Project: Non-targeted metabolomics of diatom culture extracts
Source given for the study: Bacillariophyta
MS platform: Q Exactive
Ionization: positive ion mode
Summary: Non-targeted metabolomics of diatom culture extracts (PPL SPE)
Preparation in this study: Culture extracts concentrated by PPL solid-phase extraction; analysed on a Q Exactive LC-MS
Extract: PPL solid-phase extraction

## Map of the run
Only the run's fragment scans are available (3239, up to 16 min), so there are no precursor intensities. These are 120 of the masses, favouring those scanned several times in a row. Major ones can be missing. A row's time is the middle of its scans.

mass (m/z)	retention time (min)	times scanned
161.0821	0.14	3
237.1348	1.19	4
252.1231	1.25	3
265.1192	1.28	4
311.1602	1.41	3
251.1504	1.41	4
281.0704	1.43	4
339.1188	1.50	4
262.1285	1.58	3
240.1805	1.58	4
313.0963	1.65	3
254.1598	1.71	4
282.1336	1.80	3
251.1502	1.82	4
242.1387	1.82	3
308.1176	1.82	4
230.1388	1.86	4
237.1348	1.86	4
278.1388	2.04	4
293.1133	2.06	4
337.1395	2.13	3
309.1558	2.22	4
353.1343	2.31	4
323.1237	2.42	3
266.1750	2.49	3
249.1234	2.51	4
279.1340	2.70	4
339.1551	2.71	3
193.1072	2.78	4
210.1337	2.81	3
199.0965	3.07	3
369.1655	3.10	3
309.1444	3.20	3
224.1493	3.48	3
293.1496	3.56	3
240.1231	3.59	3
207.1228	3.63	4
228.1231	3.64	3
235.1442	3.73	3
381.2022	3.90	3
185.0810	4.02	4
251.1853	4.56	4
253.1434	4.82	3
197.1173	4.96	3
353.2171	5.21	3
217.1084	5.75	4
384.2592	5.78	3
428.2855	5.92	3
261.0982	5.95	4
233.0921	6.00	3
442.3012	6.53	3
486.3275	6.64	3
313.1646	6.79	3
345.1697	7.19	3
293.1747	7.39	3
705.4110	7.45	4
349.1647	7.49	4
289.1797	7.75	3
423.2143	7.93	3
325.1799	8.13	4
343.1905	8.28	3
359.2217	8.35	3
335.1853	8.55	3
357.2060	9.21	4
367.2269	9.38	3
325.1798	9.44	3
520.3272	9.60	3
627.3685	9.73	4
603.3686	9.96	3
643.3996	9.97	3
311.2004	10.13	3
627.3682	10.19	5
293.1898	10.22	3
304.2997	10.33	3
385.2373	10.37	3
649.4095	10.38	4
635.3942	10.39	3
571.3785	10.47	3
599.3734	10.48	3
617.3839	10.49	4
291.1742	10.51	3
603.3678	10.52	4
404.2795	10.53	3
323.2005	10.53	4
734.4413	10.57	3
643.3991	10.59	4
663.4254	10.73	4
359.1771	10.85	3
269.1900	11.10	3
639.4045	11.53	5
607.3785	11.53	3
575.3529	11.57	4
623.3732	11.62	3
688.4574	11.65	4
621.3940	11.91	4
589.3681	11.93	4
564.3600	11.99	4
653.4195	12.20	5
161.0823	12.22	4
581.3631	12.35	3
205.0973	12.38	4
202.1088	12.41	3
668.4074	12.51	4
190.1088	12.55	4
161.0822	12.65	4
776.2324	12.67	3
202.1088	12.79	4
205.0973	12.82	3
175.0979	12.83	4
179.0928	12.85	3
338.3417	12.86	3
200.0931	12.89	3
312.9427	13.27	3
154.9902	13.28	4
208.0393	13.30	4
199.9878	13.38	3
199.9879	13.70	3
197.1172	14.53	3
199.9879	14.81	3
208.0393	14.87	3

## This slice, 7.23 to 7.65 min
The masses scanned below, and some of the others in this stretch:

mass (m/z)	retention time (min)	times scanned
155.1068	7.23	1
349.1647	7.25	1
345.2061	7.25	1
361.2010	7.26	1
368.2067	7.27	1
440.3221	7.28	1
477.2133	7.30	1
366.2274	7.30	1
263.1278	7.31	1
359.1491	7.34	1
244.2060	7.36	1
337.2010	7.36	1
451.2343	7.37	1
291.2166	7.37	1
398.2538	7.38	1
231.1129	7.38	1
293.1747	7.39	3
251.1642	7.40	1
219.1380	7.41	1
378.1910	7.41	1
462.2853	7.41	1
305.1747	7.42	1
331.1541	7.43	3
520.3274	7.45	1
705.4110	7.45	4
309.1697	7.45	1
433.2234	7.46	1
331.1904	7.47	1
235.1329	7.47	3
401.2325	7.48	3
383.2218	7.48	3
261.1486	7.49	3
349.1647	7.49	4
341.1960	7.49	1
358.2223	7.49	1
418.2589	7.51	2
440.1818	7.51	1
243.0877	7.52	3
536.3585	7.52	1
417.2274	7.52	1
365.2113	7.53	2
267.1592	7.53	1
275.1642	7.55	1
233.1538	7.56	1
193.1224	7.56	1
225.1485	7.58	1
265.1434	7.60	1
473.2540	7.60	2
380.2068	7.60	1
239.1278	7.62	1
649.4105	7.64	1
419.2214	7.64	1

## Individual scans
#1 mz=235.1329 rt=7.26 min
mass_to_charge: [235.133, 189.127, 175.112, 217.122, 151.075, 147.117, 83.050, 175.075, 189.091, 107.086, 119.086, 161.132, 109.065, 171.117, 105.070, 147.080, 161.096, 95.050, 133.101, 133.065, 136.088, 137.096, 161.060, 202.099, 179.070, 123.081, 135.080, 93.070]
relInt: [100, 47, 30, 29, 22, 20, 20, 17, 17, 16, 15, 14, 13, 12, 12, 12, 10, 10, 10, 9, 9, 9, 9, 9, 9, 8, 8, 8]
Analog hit: artemisinin | CC1CCC2C(C)C(=O)OC3OC4(C)CCC1C32OO4 | [M+H-2H2O]+ | delta -12.0000 | -C. That gives C14H19O3+. The formula is firmer than the structure.
Assigned peaks:
  235.133 = C14H19O3+ precursor
  217.122 = C14H17O2+ loss of H2O
  189.127 = C13H17O+ loss of CH2O2
  189.091 = C12H13O2+ loss of C2H6O
  175.112 = C12H15O+ loss of C2H4O2
  171.117 = C13H15+ loss of CH2O2 + H2O
  161.132 = C12H17+ loss of C2H2O3
  161.096 = C11H13O+ loss of C3H6O2
  151.075 = C9H11O2+ loss of C5H8O
  147.117 = C11H15+ loss of C3H4O3
  147.080 = C10H11O+ loss of C4H8O2
  137.096 = C9H13O+ loss of C5H6O2
  136.088 = C9H12O+•
  133.065 = C9H9O+
  119.086 = C9H11+
  109.065 = C7H9O+
  107.086 = C8H11+
  105.070 = C8H9+
  95.050 = C6H7O+
  93.070 = C7H9+
  83.050 = C5H7O+

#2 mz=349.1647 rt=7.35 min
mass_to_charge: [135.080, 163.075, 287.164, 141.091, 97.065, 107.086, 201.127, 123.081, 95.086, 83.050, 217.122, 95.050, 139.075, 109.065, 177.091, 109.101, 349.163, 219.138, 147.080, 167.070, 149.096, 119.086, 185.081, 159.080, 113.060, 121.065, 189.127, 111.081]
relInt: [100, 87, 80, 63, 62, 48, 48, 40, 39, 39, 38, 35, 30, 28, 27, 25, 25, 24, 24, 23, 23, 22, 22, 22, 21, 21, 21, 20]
C19H25O6+; most likely C19H24O6 as [M+H]+. No structure assigned.
Assigned peaks:
  349.163 = C19H25O6+ precursor
  287.164 = C18H23O3+ loss of CH2O3
  219.138 = C14H19O2+
  217.122 = C14H17O2+
  201.127 = C14H17O+
  189.127 = C13H17O+
  185.081 = C9H13O4+
  177.091 = C11H13O2+
  167.070 = C9H11O3+
  163.075 = C10H11O2+
  159.080 = C11H11O+
  147.080 = C10H11O+
  141.091 = C8H13O2+
  139.075 = C8H11O2+
  121.065 = C8H9O+
  119.086 = C9H11+
  113.060 = C6H9O2+
  111.081 = C7H11O+
  109.101 = C8H13+
  109.065 = C7H9O+
  107.086 = C8H11+
  97.065 = C6H9O+
  95.086 = C7H11+
  95.050 = C6H7O+
  83.050 = C5H7O+

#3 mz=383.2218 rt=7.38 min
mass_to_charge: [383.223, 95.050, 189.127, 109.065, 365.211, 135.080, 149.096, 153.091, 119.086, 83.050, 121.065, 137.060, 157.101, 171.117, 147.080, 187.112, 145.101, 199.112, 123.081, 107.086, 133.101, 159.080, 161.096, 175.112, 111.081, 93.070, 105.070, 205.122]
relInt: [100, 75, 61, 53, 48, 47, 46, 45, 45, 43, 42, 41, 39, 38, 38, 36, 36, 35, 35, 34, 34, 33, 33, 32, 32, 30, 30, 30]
Composition C24H31O4+; not identified further.
Assigned peaks:
  383.223 = C24H31O4+ precursor
  365.211 = C24H29O3+ loss of H2O
  205.122 = C13H17O2+
  199.112 = C14H15O+
  189.127 = C13H17O+
  187.112 = C13H15O+
  175.112 = C12H15O+
  171.117 = C13H15+
  161.096 = C11H13O+
  159.080 = C11H11O+
  157.101 = C12H13+
  153.091 = C9H13O2+
  147.080 = C10H11O+
  137.060 = C8H9O2+
  121.065 = C8H9O+
  119.086 = C9H11+
  111.081 = C7H11O+
  109.065 = C7H9O+
  107.086 = C8H11+
  105.070 = C8H9+
  95.050 = C6H7O+
  93.070 = C7H9+
  83.050 = C5H7O+

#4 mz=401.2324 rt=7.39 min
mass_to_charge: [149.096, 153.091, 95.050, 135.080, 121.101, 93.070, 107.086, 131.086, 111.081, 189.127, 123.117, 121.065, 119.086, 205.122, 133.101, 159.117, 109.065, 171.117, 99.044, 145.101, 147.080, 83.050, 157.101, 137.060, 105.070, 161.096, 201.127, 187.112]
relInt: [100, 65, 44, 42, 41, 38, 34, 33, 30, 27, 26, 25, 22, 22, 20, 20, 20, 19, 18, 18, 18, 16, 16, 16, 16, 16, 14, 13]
Composition C24H33O5+; not identified further.
Assigned peaks:
  205.122 = C13H17O2+
  201.127 = C14H17O+
  189.127 = C13H17O+
  187.112 = C13H15O+
  171.117 = C13H15+
  161.096 = C11H13O+
  159.117 = C12H15+
  157.101 = C12H13+
  153.091 = C9H13O2+
  147.080 = C10H11O+
  137.060 = C8H9O2+
  131.086 = C10H11+
  123.117 = C9H15+
  121.065 = C8H9O+
  119.086 = C9H11+
  111.081 = C7H11O+
  109.065 = C7H9O+
  107.086 = C8H11+
  105.070 = C8H9+
  99.044 = C5H7O2+
  95.050 = C6H7O+
  93.070 = C7H9+
  83.050 = C5H7O+

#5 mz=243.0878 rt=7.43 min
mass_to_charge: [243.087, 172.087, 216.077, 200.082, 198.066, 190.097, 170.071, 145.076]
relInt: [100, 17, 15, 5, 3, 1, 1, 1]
[M+H]+ of lumichrome (C12H10N4O2); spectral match. Cc1cc2nc3nc(O)nc(O)c3nc2cc1C. Compound class: Organoheterocyclic compounds / Pteridines and derivatives.
Assigned peaks:
  243.087 = C12H11N4O2+ precursor
  216.077 = C11H10N3O2+ loss of HCN
  200.082 = C11H10N3O+ loss of HNCO
  198.066 = C11H8N3O+ loss of CH3NO
  172.087 = C10H10N3+ loss of C2HNO2

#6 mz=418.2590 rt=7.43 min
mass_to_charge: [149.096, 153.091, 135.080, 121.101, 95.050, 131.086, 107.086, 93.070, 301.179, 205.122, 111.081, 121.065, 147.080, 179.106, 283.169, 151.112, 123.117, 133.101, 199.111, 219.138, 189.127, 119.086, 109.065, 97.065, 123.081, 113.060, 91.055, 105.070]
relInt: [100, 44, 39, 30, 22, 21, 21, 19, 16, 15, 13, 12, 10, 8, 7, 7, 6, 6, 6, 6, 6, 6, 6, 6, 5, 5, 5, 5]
Composition C24H36NO5+; not identified further.
Assigned peaks:
  301.179 = C19H25O3+
  283.169 = C19H23O2+
  219.138 = C14H19O2+
  205.122 = C13H17O2+
  199.111 = C14H15O+
  189.127 = C13H17O+
  179.106 = C11H15O2+
  153.091 = C9H13O2+
  151.112 = C10H15O+
  147.080 = C10H11O+
  131.086 = C10H11+
  123.117 = C9H15+
  121.065 = C8H9O+
  119.086 = C9H11+
  113.060 = C6H9O2+
  111.081 = C7H11O+
  109.065 = C7H9O+
  107.086 = C8H11+
  105.070 = C8H9+
  97.065 = C6H9O+
  95.050 = C6H7O+
  93.070 = C7H9+
  91.055 = C7H7+

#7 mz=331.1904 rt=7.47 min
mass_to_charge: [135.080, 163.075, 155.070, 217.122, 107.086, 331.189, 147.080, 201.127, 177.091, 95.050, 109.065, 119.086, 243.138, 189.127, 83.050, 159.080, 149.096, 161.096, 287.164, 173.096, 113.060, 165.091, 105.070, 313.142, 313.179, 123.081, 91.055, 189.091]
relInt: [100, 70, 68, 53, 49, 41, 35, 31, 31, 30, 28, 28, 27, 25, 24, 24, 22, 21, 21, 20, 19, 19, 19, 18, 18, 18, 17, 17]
Composition C20H27O4+; not identified further.
Assigned peaks:
  331.189 = C20H27O4+ precursor
  313.179 = C20H25O3+ loss of H2O
  287.164 = C18H23O3+ loss of C2H4O
  243.138 = C16H19O2+ loss of C4H8O2
  217.122 = C14H17O2+
  201.127 = C14H17O+
  189.127 = C13H17O+
  189.091 = C12H13O2+
  177.091 = C11H13O2+
  173.096 = C12H13O+
  165.091 = C10H13O2+
  163.075 = C10H11O2+
  161.096 = C11H13O+
  159.080 = C11H11O+
  155.070 = C8H11O3+
  147.080 = C10H11O+
  119.086 = C9H11+
  113.060 = C6H9O2+
  109.065 = C7H9O+
  107.086 = C8H11+
  105.070 = C8H9+
  95.050 = C6H7O+
  91.055 = C7H7+
  83.050 = C5H7O+

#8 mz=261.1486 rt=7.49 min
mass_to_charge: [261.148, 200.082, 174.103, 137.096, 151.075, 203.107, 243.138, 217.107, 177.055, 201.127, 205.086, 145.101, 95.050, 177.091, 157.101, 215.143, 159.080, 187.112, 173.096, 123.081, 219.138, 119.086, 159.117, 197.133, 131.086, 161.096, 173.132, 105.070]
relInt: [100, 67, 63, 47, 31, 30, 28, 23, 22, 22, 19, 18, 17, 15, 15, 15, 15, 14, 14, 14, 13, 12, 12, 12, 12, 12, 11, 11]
C16H21O3+; most likely C16H20O3 as [M+H]+. No structure assigned.
Assigned peaks:
  261.148 = C16H21O3+ precursor
  243.138 = C16H19O2+ loss of H2O
  219.138 = C14H19O2+ loss of C2H2O
  215.143 = C15H19O+ loss of CH2O2
  205.086 = C12H13O3+ loss of C4H8
  203.107 = C13H15O2+ loss of C3H6O
  201.127 = C14H17O+ loss of C2H4O2
  197.133 = C15H17+ loss of CH2O2 + H2O
  187.112 = C13H15O+ loss of C3H6O2
  177.091 = C11H13O2+ loss of C5H8O
  177.055 = C10H9O3+ loss of C6H12
  173.132 = C13H17+ loss of C3H4O3
  173.096 = C12H13O+ loss of C4H8O2
  161.096 = C11H13O+
  159.117 = C12H15+
  159.080 = C11H11O+
  157.101 = C12H13+
  151.075 = C9H11O2+
  137.096 = C9H13O+
  131.086 = C10H11+
  119.086 = C9H11+
  105.070 = C8H9+
  95.050 = C6H7O+

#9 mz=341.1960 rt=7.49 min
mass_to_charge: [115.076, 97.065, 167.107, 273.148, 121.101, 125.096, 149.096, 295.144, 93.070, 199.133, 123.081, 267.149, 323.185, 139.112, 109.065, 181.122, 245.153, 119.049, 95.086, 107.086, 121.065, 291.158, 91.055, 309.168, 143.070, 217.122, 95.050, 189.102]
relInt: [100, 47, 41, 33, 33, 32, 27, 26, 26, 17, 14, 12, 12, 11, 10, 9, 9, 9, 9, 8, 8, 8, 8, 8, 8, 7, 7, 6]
Composition C18H29O6+; not identified further.
Assigned peaks:
  323.185 = C18H27O5+ loss of H2O
  291.158 = C17H23O4+
  273.148 = C17H21O3+
  245.153 = C16H21O2+
  199.133 = C11H19O3+
  181.122 = C11H17O2+
  167.107 = C10H15O2+
  143.070 = C7H11O3+
  139.112 = C9H15O+
  125.096 = C8H13O+
  121.065 = C8H9O+
  119.049 = C8H7O+
  115.076 = C6H11O2+
  109.065 = C7H9O+
  107.086 = C8H11+
  97.065 = C6H9O+
  95.086 = C7H11+
  95.050 = C6H7O+
  93.070 = C7H9+
  91.055 = C7H7+

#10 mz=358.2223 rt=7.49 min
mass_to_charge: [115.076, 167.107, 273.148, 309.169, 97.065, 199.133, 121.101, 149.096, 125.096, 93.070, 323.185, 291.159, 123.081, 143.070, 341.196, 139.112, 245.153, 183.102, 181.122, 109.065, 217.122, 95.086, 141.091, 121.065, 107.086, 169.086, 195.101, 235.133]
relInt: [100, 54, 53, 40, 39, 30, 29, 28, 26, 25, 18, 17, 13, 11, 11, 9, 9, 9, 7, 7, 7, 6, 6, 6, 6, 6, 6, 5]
Composition C18H32NO6+; not identified further.
Assigned peaks:
  341.196 = C18H29O6+ loss of NH3
  323.185 = C18H27O5+ loss of H2O + NH3
  309.169 = C17H25O5+
  291.159 = C17H23O4+
  273.148 = C17H21O3+
  245.153 = C16H21O2+
  199.133 = C11H19O3+
  195.101 = C11H15O3+
  183.102 = C10H15O3+
  181.122 = C11H17O2+
  169.086 = C9H13O3+
  167.107 = C10H15O2+
  143.070 = C7H11O3+
  141.091 = C8H13O2+
  139.112 = C9H15O+
  125.096 = C8H13O+
  121.065 = C8H9O+
  115.076 = C6H11O2+
  109.065 = C7H9O+
  107.086 = C8H11+
  97.065 = C6H9O+
  95.086 = C7H11+
  93.070 = C7H9+

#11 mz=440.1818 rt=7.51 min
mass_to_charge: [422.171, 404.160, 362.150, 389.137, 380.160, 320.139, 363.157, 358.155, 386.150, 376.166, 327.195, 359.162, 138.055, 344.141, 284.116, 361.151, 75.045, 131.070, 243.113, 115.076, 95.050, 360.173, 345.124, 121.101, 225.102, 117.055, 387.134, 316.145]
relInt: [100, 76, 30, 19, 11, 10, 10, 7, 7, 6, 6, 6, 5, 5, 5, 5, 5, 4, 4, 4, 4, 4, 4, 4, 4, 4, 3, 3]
C23H26N3O6+; most likely C23H25N3O6 as [M+H]+. No structure assigned. Likely class: Tetrapyrroles and derivatives.
Assigned peaks:
  422.171 = C23H24N3O5+ loss of H2O
  404.160 = C23H22N3O4+ loss of 2 H2O
  389.137 = C22H19N3O4+•
  386.150 = C23H20N3O3+ loss of 3 H2O
  380.160 = C21H22N3O4+ loss of C2H4O2
  376.166 = C22H22N3O3+ loss of CH2O2 + H2O
  362.150 = C21H20N3O3+ loss of C2H6O3
  358.155 = C22H20N3O2+
  320.139 = C19H18N3O2+
  243.113 = C14H15N2O2+
  138.055 = C7H8NO2+
  131.070 = C6H11O3+
  115.076 = C6H11O2+
  75.045 = C3H7O2+

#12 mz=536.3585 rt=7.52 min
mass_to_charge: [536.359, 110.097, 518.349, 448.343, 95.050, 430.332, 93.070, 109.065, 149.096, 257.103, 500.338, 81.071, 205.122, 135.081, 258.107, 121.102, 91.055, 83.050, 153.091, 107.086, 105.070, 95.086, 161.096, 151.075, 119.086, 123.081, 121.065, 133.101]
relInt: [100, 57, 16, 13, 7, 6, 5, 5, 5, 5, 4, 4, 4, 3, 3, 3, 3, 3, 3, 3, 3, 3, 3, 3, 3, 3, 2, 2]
C30H50NO7+; most likely C30H49NO7 as [M+H]+. No structure assigned.
Assigned peaks:
  536.359 = C30H50NO7+ precursor
  518.349 = C30H48NO6+ loss of H2O
  500.338 = C30H46NO5+ loss of 2 H2O
  448.343 = C27H46NO4+ loss of C3H4O3
  430.332 = C27H44NO3+
  205.122 = C13H17O2+
  161.096 = C11H13O+
  153.091 = C9H13O2+
  151.075 = C9H11O2+
  121.065 = C8H9O+
  119.086 = C9H11+
  110.097 = C7H12N+
  109.065 = C7H9O+
  107.086 = C8H11+
  105.070 = C8H9+
  95.086 = C7H11+
  95.050 = C6H7O+
  93.070 = C7H9+
  91.055 = C7H7+
  83.050 = C5H7O+
  81.071 = C6H9+

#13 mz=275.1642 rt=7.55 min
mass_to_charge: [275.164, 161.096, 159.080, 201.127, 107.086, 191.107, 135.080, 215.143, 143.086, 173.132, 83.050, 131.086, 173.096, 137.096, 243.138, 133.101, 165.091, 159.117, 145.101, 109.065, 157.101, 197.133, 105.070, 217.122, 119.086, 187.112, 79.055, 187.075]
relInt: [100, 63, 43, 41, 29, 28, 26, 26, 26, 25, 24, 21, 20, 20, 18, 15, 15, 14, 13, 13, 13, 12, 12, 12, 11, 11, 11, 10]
Composition C17H23O3+; not identified further. Likely class: Prenol lipids.
Assigned peaks:
  275.164 = C17H23O3+ precursor
  243.138 = C16H19O2+ loss of CH4O
  217.122 = C14H17O2+ loss of C3H6O
  215.143 = C15H19O+ loss of C2H4O2
  201.127 = C14H17O+ loss of C3H6O2
  197.133 = C15H17+ loss of C2H6O3
  191.107 = C12H15O2+ loss of C5H8O
  187.112 = C13H15O+ loss of C4H8O2
  187.075 = C12H11O2+ loss of C5H12O
  173.132 = C13H17+
  173.096 = C12H13O+
  165.091 = C10H13O2+
  161.096 = C11H13O+
  159.117 = C12H15+
  159.080 = C11H11O+
  157.101 = C12H13+
  143.086 = C11H11+
  137.096 = C9H13O+
  131.086 = C10H11+
  119.086 = C9H11+
  109.065 = C7H9O+
  107.086 = C8H11+
  105.070 = C8H9+
  83.050 = C5H7O+
  79.055 = C6H7+

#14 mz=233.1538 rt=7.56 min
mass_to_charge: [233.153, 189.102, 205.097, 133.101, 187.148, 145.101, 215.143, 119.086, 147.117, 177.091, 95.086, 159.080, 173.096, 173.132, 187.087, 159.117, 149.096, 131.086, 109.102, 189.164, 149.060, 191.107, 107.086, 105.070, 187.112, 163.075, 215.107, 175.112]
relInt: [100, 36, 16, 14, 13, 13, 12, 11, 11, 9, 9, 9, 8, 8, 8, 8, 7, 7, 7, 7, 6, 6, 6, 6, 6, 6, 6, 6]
Composition C15H21O2+; not identified further.
Assigned peaks:
  233.153 = C15H21O2+ precursor
  215.143 = C15H19O+ loss of H2O
  189.164 = C14H21+ loss of CO2
  187.148 = C14H19+ loss of CH2O2
  187.112 = C13H15O+ loss of C2H6O
  177.091 = C11H13O2+ loss of C4H8
  175.112 = C12H15O+ loss of C3H6O
  173.132 = C13H17+ loss of C2H4O2
  173.096 = C12H13O+ loss of C3H8O
  163.075 = C10H11O2+ loss of C5H10
  159.117 = C12H15+ loss of C3H6O2
  159.080 = C11H11O+ loss of C4H10O
  149.060 = C9H9O2+ loss of C6H12
  147.117 = C11H15+ loss of C4H6O2
  131.086 = C10H11+
  119.086 = C9H11+
  109.102 = C8H13+
  107.086 = C8H11+
  105.070 = C8H9+
  95.086 = C7H11+

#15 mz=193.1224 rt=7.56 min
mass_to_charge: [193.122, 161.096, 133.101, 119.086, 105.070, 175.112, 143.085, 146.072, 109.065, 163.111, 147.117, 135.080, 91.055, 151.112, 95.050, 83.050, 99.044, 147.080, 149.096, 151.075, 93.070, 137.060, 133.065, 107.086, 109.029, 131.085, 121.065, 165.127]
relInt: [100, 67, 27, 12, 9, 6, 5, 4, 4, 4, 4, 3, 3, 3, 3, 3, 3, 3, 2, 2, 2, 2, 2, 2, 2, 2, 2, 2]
Composition C12H17O2+; not identified further.
Assigned peaks:
  193.122 = C12H17O2+ precursor
  175.112 = C12H15O+ loss of H2O
  163.111 = C11H15O+ loss of CH2O
  161.096 = C11H13O+ loss of CH4O
  151.112 = C10H15O+ loss of C2H2O
  147.117 = C11H15+ loss of CH2O2
  143.085 = C11H11+
  119.086 = C9H11+ loss of C3H6O2
  109.065 = C7H9O+ loss of C5H8O
  105.070 = C8H9+ loss of C4H8O2
  95.050 = C6H7O+ loss of C6H10O
  91.055 = C7H7+
  83.050 = C5H7O+

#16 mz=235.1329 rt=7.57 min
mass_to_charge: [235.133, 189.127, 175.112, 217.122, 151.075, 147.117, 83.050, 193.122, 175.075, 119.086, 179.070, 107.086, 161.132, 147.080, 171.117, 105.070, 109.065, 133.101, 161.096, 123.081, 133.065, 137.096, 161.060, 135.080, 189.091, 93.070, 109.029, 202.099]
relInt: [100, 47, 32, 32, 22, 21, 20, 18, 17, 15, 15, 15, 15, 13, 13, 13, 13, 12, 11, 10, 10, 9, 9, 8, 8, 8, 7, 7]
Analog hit: Terrecyclic Acid | C=C1C(=O)CC2C3CCC(C(=O)O)C12CC3(C)C | [M+H]+ | delta -14.0157 | -CH2. That gives C14H18O3 ([M+H]+). The formula is firmer than the structure.
Assigned peaks:
  235.133 = C14H19O3+ precursor
  217.122 = C14H17O2+ loss of H2O
  193.122 = C12H17O2+ loss of C2H2O
  189.127 = C13H17O+ loss of CH2O2
  179.070 = C10H11O3+ loss of C4H8
  175.112 = C12H15O+ loss of C2H4O2
  175.075 = C11H11O2+ loss of C3H8O
  171.117 = C13H15+ loss of CH2O2 + H2O
  161.132 = C12H17+ loss of C2H2O3
  161.096 = C11H13O+ loss of C3H6O2
  161.060 = C10H9O2+ loss of C4H10O
  151.075 = C9H11O2+ loss of C5H8O
  147.117 = C11H15+ loss of C3H4O3
  147.080 = C10H11O+ loss of C4H8O2
  133.065 = C9H9O+
  119.086 = C9H11+
  109.065 = C7H9O+
  107.086 = C8H11+
  105.070 = C8H9+
  93.070 = C7H9+

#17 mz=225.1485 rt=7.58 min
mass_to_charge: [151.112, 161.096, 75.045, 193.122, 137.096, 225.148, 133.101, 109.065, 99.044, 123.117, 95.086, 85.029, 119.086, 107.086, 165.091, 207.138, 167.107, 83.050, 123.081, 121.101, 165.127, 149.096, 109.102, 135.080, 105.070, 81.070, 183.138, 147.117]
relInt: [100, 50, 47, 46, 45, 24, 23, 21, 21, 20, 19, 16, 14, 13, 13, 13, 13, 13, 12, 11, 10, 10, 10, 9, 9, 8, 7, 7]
C13H21O3+; most likely C13H20O3 as [M+H]+. No structure assigned.
Assigned peaks:
  225.148 = C13H21O3+ precursor
  207.138 = C13H19O2+ loss of H2O
  193.122 = C12H17O2+ loss of CH4O
  183.138 = C11H19O2+ loss of C2H2O
  167.107 = C10H15O2+ loss of C3H6O
  165.127 = C11H17O+ loss of C2H4O2
  165.091 = C10H13O2+ loss of C3H8O
  161.096 = C11H13O+
  151.112 = C10H15O+ loss of C3H6O2
  147.117 = C11H15+ loss of C2H6O3
  137.096 = C9H13O+ loss of C4H8O2
  123.117 = C9H15+
  119.086 = C9H11+
  109.102 = C8H13+
  109.065 = C7H9O+
  107.086 = C8H11+
  105.070 = C8H9+
  99.044 = C5H7O2+
  95.086 = C7H11+
  85.029 = C4H5O2+
  83.050 = C5H7O+
  81.070 = C6H9+
  75.045 = C3H7O2+

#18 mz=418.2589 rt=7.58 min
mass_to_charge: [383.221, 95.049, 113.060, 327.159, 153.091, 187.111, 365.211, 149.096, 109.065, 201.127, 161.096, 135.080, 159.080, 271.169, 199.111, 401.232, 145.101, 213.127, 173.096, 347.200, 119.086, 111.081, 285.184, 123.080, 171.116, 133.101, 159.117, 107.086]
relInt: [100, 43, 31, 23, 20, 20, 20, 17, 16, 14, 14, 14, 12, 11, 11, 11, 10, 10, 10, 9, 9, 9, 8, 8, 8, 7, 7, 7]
Composition C24H36NO5+; not identified further.
Assigned peaks:
  401.232 = C24H33O5+ loss of NH3
  383.221 = C24H31O4+ loss of H2O + NH3
  365.211 = C24H29O3+ loss of 2 H2O + NH3
  347.200 = C24H27O2+
  285.184 = C19H25O2+
  271.169 = C18H23O2+
  213.127 = C15H17O+
  201.127 = C14H17O+
  199.111 = C14H15O+
  187.111 = C13H15O+
  173.096 = C12H13O+
  171.116 = C13H15+
  161.096 = C11H13O+
  159.117 = C12H15+
  159.080 = C11H11O+
  153.091 = C9H13O2+
  119.086 = C9H11+
  113.060 = C6H9O2+
  111.081 = C7H11O+
  109.065 = C7H9O+
  107.086 = C8H11+
  95.049 = C6H7O+

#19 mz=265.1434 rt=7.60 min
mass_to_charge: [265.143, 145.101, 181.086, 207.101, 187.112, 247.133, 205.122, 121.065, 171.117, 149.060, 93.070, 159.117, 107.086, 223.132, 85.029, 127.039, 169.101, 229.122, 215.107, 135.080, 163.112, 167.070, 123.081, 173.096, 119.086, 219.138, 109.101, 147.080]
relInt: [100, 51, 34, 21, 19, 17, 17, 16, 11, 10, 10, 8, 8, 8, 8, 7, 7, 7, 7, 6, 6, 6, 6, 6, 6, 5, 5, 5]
Composition C15H21O4+; not identified further.
Assigned peaks:
  265.143 = C15H21O4+ precursor
  247.133 = C15H19O3+ loss of H2O
  229.122 = C15H17O2+ loss of 2 H2O
  223.132 = C13H19O3+ loss of C2H2O
  219.138 = C14H19O2+ loss of CH2O2
  215.107 = C14H15O2+
  207.101 = C12H15O3+ loss of C3H6O
  205.122 = C13H17O2+ loss of C2H4O2
  187.112 = C13H15O+ loss of C2H6O3
  181.086 = C10H13O3+ loss of C5H8O
  173.096 = C12H13O+ loss of C3H8O3
  171.117 = C13H15+ loss of C2H6O4
  169.101 = C13H13+
  167.070 = C9H11O3+ loss of C6H10O
  163.112 = C11H15O+
  159.117 = C12H15+
  149.060 = C9H9O2+
  147.080 = C10H11O+
  127.039 = C6H7O3+
  121.065 = C8H9O+
  119.086 = C9H11+
  109.101 = C8H13+
  107.086 = C8H11+
  93.070 = C7H9+
  85.029 = C4H5O2+

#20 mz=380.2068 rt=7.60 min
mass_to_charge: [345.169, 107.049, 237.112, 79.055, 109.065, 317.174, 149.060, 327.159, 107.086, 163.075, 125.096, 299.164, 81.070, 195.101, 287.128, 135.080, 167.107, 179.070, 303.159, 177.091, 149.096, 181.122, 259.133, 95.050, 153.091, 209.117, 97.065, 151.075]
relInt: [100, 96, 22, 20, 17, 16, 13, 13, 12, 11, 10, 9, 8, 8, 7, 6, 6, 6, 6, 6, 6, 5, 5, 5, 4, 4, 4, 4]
C20H30NO6+; most likely C20H26O6 as [M+NH4]+. No structure assigned.
Assigned peaks:
  345.169 = C20H25O5+ loss of H2O + NH3
  327.159 = C20H23O4+ loss of 2 H2O + NH3
  317.174 = C19H25O4+ loss of CH5NO2
  303.159 = C18H23O4+ loss of C2H7NO2
  299.164 = C19H23O3+
  287.128 = C17H19O4+
  259.133 = C16H19O3+
  237.112 = C13H17O4+
  209.117 = C12H17O3+
  195.101 = C11H15O3+
  181.122 = C11H17O2+
  179.070 = C10H11O3+
  177.091 = C11H13O2+
  167.107 = C10H15O2+
  163.075 = C10H11O2+
  153.091 = C9H13O2+
  149.060 = C9H9O2+
  125.096 = C8H13O+
  109.065 = C7H9O+
  107.086 = C8H11+
  107.049 = C7H7O+
  95.050 = C6H7O+
  81.070 = C6H9+
  79.055 = C6H7+

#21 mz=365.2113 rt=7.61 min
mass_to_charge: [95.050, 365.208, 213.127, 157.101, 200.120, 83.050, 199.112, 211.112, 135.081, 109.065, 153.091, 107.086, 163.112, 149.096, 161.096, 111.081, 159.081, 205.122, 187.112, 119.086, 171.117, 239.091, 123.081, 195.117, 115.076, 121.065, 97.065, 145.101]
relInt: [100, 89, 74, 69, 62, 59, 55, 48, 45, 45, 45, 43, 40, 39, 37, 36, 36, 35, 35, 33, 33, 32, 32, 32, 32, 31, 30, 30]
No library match. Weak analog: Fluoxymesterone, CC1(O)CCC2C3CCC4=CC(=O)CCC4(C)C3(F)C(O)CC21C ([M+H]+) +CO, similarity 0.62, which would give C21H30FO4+. Formula candidates: C24H29O3+ 0.87. Assuming C24H29O3+: assigned ions: 213.127 C15H17O+, 211.112 C15H15O+, 205.122 C13H17O2+, 199.112 C14H15O+, 195.117 C15H15+, 187.112 C13H15O+, 171.117 C13H15+, 163.112 C11H15O+, 161.096 C11H13O+, 159.081 C11H11O+, 157.101 C12H13+, 153.091 C9H13O2+, 121.065 C8H9O+, 119.086 C9H11+, 115.076 C6H11O2+, 111.081 C7H11O+, 109.065 C7H9O+, 107.086 C8H11+, 97.065 C6H9O+, 95.050 C6H7O+, 83.050 C5H7O+.

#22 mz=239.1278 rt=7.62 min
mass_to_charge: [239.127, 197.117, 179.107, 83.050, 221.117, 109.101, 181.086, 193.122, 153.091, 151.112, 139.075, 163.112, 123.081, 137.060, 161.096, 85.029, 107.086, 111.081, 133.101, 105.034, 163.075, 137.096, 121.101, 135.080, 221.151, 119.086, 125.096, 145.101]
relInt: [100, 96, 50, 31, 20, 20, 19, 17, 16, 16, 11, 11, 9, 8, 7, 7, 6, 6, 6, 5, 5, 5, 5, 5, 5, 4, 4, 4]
C13H19O4+; most likely C13H18O4 as [M+H]+. No structure assigned.
Assigned peaks:
  239.127 = C13H19O4+ precursor
  221.117 = C13H17O3+ loss of H2O
  197.117 = C11H17O3+ loss of C2H2O
  193.122 = C12H17O2+ loss of CH2O2
  181.086 = C10H13O3+ loss of C3H6O
  179.107 = C11H15O2+ loss of C2H4O2
  163.112 = C11H15O+ loss of C2H4O3
  163.075 = C10H11O2+ loss of C3H8O2
  161.096 = C11H13O+ loss of C2H6O3
  153.091 = C9H13O2+ loss of C4H6O2
  151.112 = C10H15O+ loss of C3H4O3
  139.075 = C8H11O2+
  137.096 = C9H13O+
  137.060 = C8H9O2+
  125.096 = C8H13O+
  119.086 = C9H11+
  111.081 = C7H11O+
  109.101 = C8H13+
  107.086 = C8H11+
  105.034 = C7H5O+
  85.029 = C4H5O2+
  83.050 = C5H7O+

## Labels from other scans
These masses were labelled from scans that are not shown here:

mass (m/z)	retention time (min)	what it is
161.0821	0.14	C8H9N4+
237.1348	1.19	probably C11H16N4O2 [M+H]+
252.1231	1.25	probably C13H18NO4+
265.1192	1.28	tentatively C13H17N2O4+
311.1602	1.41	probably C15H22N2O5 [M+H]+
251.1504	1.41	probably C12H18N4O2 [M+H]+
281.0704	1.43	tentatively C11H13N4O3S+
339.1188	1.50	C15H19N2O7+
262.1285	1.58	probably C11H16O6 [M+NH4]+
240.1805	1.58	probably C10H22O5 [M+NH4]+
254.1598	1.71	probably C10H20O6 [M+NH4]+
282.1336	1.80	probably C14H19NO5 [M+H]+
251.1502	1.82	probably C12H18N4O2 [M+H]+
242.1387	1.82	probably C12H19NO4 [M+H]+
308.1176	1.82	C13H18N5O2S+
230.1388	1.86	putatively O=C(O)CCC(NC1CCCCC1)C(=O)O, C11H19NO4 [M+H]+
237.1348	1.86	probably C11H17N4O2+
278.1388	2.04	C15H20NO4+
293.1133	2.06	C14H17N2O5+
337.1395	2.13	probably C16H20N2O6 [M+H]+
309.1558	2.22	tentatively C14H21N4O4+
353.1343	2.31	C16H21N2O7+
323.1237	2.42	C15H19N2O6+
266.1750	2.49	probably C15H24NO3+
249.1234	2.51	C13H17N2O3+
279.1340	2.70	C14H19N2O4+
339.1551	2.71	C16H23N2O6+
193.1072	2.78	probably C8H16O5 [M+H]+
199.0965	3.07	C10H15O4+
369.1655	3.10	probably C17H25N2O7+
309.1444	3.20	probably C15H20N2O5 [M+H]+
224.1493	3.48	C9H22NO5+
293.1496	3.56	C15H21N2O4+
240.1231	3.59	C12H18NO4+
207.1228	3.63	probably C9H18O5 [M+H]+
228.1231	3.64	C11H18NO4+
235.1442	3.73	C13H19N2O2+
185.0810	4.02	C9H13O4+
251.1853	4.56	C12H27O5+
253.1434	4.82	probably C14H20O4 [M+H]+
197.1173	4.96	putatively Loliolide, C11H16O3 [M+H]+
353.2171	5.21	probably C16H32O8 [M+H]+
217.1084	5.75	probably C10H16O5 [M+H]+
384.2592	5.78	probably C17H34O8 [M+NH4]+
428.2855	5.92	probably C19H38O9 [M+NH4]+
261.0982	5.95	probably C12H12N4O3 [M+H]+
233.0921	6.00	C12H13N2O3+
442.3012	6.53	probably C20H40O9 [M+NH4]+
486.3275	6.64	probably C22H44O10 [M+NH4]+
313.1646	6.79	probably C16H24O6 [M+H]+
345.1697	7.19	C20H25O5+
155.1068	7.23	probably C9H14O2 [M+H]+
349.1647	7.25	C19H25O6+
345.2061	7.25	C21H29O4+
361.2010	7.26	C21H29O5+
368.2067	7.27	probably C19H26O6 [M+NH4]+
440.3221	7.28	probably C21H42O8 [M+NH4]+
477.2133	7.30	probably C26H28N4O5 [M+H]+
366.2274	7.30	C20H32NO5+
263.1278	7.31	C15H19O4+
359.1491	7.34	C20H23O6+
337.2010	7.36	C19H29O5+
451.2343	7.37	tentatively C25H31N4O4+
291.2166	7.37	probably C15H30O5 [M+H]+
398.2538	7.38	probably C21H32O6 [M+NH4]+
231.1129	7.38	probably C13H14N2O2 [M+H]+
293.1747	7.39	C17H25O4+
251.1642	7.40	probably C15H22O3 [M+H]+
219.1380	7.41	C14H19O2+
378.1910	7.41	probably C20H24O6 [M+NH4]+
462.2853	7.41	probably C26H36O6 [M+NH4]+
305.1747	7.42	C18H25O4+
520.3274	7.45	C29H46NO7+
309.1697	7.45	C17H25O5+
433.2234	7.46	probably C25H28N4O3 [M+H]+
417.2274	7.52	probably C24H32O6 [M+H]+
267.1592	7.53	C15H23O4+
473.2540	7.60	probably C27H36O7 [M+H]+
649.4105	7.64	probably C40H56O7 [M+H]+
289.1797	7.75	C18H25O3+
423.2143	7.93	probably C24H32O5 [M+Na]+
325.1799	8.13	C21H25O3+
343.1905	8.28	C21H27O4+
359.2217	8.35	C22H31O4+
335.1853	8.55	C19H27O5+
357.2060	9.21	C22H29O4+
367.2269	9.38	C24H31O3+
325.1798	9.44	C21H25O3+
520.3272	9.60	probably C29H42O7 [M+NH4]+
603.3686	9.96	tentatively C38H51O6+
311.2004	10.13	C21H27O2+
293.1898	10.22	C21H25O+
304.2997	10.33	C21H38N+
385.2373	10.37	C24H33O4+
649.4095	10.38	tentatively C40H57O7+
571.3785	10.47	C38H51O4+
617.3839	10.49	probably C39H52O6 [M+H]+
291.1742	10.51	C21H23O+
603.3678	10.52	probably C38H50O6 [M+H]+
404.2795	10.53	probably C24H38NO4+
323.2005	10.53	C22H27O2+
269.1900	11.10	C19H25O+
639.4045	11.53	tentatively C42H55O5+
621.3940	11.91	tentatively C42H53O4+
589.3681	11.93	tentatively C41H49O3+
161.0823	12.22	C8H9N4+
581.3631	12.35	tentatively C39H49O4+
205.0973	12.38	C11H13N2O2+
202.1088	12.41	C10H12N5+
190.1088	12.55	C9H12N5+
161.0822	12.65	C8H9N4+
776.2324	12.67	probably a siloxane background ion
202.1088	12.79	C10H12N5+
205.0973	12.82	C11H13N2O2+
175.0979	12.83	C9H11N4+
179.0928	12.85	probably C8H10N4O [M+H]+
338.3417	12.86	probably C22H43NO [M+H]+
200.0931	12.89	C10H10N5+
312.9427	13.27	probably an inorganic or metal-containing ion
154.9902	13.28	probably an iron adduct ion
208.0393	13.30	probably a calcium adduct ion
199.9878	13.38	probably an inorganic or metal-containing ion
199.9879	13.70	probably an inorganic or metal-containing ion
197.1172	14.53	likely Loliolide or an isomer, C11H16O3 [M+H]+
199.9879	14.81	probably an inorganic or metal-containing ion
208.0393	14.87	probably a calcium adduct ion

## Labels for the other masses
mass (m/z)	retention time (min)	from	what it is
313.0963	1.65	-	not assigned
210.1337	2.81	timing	probably [M+NH4]+ of the molecule that gives 193.1072 (C8H16O5)
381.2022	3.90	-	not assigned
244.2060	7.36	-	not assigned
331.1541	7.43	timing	probably [M+H-H2O]+ of the molecule that gives 349.1647 (C19H24O6)
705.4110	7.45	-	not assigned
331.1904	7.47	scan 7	C20H27O4+
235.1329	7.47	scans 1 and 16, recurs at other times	probably C14H18O3 [M+H]+ (perhaps background, or a peak's tail)
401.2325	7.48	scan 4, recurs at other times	C24H33O5+ (perhaps background, or a peak's tail)
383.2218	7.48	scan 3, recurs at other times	C24H31O4+ (perhaps background, or a peak's tail)
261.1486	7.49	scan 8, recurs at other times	probably C16H20O3 [M+H]+ (perhaps background, or a peak's tail)
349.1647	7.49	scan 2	probably C19H24O6 [M+H]+
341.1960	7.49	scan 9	C18H29O6+
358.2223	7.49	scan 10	C18H32NO6+
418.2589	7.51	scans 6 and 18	C24H36NO5+
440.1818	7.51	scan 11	probably C23H25N3O6 [M+H]+
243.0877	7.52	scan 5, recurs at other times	putatively lumichrome, C12H10N4O2 [M+H]+ (perhaps background, or a peak's tail)
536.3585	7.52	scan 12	probably C30H49NO7 [M+H]+
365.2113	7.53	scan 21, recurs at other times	not assigned (perhaps background, or a peak's tail)
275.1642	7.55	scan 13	C17H23O3+
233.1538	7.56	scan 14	C15H21O2+
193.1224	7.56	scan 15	C12H17O2+
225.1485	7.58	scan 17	probably C13H20O3 [M+H]+
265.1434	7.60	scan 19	C15H21O4+
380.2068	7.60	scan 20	probably C20H26O6 [M+NH4]+
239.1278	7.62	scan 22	probably C13H18O4 [M+H]+
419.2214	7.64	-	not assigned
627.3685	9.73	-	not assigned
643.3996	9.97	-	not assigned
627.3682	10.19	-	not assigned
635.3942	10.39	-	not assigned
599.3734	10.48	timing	probably [M+H-H2O]+ of the molecule that gives 617.3839 (C39H52O6)
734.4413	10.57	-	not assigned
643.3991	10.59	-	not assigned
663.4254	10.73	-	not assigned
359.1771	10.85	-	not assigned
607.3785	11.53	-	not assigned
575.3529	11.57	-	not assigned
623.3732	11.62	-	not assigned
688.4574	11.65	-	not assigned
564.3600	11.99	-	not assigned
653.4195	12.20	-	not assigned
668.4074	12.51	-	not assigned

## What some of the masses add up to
- At 2.78 min, 2 masses probably come from one molecule, C8H16O5: 193.1072 [M+H]+ and 210.1337 [M+NH4]+.
- At 7.49 min, 2 masses probably come from one molecule, C19H24O6: 349.1647 [M+H]+ and 331.1541 [M+H-H2O]+.
- At 10.49 min, 2 masses probably come from one molecule, C39H52O6: 617.3839 [M+H]+ and 599.3734 [M+H-H2O]+.